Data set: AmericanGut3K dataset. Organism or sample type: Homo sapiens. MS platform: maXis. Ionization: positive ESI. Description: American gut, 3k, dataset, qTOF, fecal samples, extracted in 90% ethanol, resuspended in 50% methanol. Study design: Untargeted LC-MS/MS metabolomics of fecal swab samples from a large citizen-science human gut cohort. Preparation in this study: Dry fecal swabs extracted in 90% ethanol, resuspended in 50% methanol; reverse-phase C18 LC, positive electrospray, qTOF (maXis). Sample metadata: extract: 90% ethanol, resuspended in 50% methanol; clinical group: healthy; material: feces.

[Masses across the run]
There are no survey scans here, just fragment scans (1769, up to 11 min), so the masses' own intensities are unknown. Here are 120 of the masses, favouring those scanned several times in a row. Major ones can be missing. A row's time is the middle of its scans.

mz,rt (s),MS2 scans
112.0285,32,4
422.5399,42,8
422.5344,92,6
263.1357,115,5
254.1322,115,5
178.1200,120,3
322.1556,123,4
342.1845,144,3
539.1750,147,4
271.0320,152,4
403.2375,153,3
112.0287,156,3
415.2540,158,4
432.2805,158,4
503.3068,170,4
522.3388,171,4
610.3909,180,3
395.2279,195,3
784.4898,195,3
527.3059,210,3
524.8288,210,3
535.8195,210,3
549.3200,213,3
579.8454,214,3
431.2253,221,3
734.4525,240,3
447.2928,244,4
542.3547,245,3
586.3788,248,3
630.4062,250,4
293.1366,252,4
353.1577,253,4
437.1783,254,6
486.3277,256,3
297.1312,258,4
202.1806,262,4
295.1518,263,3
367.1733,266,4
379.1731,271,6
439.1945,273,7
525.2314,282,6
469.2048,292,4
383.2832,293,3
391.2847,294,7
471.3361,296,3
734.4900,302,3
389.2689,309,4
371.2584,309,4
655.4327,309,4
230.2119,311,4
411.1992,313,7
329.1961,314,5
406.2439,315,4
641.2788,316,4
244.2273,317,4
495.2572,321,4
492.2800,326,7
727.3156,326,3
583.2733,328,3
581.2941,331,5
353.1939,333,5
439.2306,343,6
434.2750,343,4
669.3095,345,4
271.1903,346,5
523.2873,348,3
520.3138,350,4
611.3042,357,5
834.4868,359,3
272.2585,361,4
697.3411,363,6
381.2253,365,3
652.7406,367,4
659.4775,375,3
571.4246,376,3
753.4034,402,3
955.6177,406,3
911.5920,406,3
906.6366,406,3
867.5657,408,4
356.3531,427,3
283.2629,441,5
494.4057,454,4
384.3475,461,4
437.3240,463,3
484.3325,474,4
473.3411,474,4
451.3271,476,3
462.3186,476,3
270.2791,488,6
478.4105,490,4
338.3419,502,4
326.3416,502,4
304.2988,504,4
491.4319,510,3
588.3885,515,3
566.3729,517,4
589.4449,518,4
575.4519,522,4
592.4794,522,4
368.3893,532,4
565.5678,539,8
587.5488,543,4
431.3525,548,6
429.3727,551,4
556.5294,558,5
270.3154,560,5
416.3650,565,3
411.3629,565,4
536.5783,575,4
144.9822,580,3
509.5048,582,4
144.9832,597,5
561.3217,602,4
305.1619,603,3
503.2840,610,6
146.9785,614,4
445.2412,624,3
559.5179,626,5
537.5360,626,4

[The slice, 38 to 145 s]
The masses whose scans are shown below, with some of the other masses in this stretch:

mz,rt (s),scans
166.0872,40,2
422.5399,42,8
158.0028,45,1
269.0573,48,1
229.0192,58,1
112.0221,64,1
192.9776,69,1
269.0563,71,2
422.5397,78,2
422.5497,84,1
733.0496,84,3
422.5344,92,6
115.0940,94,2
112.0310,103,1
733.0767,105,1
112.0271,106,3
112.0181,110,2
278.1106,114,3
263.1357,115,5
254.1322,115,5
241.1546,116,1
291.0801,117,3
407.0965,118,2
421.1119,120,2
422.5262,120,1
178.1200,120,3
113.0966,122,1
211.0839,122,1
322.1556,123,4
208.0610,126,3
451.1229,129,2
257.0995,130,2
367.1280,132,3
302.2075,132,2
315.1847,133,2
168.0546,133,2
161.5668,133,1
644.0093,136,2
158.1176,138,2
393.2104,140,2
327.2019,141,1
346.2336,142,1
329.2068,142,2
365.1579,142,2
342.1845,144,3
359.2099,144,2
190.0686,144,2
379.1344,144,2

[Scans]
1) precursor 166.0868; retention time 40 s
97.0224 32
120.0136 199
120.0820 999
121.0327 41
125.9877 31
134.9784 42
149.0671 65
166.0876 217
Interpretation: Best ion formula, uncertain: C9H12NO2+. This scan alone may not settle the call.

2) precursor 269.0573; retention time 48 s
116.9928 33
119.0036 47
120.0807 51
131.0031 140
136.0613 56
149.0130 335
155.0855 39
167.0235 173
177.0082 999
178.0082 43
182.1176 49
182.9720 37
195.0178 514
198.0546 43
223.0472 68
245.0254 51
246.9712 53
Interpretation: Likely metal adduct ion.

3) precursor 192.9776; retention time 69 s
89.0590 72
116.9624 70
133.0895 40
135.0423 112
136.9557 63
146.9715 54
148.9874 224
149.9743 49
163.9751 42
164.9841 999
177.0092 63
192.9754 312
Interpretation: Reads as iron adduct ion (FeC4H9O5+).

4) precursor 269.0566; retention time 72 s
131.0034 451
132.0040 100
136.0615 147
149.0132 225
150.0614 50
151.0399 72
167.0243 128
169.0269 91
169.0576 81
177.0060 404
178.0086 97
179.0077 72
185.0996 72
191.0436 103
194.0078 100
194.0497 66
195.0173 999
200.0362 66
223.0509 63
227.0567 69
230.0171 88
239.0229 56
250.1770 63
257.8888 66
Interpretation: Likely metal adduct ion. This scan alone may not settle the call.

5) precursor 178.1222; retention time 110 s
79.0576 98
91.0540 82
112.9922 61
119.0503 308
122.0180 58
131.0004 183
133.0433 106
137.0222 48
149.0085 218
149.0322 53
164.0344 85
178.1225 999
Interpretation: Ion formula C11H16NO+; adduct and structure open. This scan alone may not settle the call.

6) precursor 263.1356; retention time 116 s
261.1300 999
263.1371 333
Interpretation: Best ion formula, uncertain: C12H20N2NaO3+. This ion alone may not settle the call.

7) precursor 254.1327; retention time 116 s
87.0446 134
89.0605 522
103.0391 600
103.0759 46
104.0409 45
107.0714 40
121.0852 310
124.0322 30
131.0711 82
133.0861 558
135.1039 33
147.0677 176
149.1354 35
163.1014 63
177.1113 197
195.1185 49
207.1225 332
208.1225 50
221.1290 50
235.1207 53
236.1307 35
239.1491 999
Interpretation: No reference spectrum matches. No confident formula. Small ions: 121.0852 C5H13O3+.

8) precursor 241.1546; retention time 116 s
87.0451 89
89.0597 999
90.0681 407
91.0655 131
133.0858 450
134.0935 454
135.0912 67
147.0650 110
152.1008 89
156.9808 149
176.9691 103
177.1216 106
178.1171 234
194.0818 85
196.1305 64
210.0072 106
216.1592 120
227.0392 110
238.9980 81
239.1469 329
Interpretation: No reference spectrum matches. Formula candidates: C12H21N2O3+, score 0.15. Small ions: 135.0912 C8H11N2+, 89.0597 C4H9O2+.

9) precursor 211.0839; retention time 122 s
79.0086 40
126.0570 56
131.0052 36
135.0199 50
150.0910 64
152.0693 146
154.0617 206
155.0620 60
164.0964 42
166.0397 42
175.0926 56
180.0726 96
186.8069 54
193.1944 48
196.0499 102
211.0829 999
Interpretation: Best ion formula, uncertain: C8H11N4O3+. This scan alone may not settle the call.

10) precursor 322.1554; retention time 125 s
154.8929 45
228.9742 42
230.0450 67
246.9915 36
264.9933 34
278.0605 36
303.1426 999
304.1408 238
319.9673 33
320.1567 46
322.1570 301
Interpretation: Best ion formula, uncertain: C19H20N3O2+. This scan alone may not settle the call.

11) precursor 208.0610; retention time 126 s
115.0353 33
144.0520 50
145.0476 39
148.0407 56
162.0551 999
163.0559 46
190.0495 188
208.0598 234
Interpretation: Ion C10H10NO4+, likely [M+H]+ of C10H9NO4; structure open. This scan alone may not settle the call.
Fragment ions: 208.0598 precursor; 190.0495 C10H8NO3+ (loss of H2O); 162.0551 C9H8NO2+ (loss of CH2O2)

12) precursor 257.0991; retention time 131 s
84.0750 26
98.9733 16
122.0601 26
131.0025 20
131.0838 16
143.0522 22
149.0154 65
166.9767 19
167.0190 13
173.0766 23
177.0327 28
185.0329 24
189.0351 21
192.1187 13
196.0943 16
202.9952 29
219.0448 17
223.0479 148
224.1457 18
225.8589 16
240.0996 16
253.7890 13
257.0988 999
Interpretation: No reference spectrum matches. No confident formula. Neutral losses: C5H8 to 189.0351. Small ions: 122.0601 C7H8NO+.

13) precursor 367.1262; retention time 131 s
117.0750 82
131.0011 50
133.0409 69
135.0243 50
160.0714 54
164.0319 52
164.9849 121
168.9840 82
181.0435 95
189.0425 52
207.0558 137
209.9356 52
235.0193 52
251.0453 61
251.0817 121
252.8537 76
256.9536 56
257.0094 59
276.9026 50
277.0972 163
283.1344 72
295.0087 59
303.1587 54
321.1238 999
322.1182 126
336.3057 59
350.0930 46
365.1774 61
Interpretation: Ion C20H19N2O5+, likely [M+H]+ of C20H18N2O5; structure open. This scan alone may not settle the call.
Fragment ions: 321.1238 C19H17N2O3+ (loss of CH2O2); 277.0972 C17H13N2O2+ (loss of C3H6O3); 251.0817 C15H11N2O2+; 207.0558 C13H7N2O+

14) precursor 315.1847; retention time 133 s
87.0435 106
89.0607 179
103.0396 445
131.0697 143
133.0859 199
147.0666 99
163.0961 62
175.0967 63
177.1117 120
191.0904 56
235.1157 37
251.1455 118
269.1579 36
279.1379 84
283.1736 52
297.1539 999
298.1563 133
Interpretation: Reads as magnesium adduct ion (MgC15H31O3S+).

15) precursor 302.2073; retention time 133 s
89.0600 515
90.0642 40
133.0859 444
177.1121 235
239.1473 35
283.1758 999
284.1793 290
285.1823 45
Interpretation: Reads as magnesium adduct ion (MgC16H31O2Na+).

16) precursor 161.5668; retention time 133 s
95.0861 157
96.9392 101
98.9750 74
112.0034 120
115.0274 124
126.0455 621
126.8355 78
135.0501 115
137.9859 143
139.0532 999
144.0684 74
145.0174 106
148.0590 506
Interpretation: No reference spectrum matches. No confident formula.

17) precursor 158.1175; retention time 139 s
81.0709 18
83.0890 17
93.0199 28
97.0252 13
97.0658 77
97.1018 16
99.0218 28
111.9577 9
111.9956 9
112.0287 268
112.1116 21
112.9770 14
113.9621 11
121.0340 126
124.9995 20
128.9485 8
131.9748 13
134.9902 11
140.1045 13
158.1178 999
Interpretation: Best ion formula, uncertain: C8H16NO2+.

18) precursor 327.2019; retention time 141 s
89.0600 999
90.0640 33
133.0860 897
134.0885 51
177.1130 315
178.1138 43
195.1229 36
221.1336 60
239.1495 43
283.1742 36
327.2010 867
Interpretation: heptaethylene glycol, OCCOCCOCCOCCOCCOCCOCCO; C14H30O8, [M+H]+. No standard was run. Likely class: Organooxygen compounds.
Fragment ions: 327.2010 precursor; 239.1495 C10H23O6+ from *OCCOCCOCCOCCOCCO; 89.0600 C4H9O2+ from *CCOCCO
Possible structures for C14H30O8 [M+H]+ (probability): 96% heptaethylene glycol, OCCOCCOCCOCCOCCOCCOCCO; 4% not listed

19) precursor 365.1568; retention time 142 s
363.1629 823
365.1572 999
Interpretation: Comes out with scan 18, and together they fit one molecule, C14H30O8, as [M+H]+ there and [M+K]+ here. So this ion is probably C14H30KO8+.

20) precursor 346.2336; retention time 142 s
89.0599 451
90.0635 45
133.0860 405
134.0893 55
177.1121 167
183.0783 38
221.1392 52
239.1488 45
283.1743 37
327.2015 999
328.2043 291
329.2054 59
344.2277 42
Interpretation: [M+NH4]+ of C14H30O8; best candidate, uncertain: heptaethylene glycol, OCCOCCOCCOCCOCCOCCOCCO. The selected precursor is its M+2 isotope peak.

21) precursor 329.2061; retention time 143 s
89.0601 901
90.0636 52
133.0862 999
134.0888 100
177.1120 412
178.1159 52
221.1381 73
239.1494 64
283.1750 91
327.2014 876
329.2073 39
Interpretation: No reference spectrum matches. No confident formula. Small ions: 89.0601 C4H9O2+.

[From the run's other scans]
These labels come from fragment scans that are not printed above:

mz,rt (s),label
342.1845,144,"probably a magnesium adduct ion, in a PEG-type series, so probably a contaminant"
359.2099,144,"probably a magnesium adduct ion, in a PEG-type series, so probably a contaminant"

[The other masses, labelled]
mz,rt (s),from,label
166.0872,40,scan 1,tentatively C9H12NO2+
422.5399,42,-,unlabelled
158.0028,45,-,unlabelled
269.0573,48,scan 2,probably a metal adduct ion
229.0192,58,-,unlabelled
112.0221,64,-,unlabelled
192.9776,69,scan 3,probably an iron adduct ion
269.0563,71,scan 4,probably a metal adduct ion
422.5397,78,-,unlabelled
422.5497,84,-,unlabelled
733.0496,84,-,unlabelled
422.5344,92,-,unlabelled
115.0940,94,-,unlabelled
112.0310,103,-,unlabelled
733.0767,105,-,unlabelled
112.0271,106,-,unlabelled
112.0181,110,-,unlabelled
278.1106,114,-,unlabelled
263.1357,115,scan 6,tentatively C12H20N2NaO3+
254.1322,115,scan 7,unlabelled
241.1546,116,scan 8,unlabelled
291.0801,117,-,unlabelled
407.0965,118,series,"probably a PEG-type polymer or detergent, one of a series with steps of C2H4O"
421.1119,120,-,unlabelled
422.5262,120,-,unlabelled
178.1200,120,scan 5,probably C11H16NO+
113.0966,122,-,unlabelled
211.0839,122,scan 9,tentatively C8H11N4O3+
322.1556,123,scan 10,tentatively C19H20N3O2+
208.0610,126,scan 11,probably C10H9NO4 [M+H]+
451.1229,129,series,"probably a PEG-type polymer or detergent, one of a series with steps of C2H4O"
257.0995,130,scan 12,unlabelled
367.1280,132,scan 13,probably C20H18N2O5 [M+H]+
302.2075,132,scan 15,probably a magnesium adduct ion
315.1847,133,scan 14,"probably a magnesium adduct ion, in a PEG-type series, so probably a contaminant"
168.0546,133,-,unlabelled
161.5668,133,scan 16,unlabelled
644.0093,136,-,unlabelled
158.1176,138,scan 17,tentatively C8H16NO2+
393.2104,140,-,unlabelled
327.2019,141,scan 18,"heptaethylene glycol, C14H30O8 [M+H]+, usually a lab contaminant"
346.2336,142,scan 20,perhaps an isotope peak of C14H34NO8+
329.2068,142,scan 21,unlabelled
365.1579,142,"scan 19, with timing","probably [M+K]+ of the molecule that gives 327.2019 (heptaethylene glycol), usually a lab contaminant"
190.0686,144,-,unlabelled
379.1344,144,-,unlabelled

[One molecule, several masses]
- At 141 s, 2 masses probably come from one molecule, heptaethylene glycol (C14H30O8), usually a lab contaminant: 327.2019 [M+H]+ and 365.1579 [M+K]+.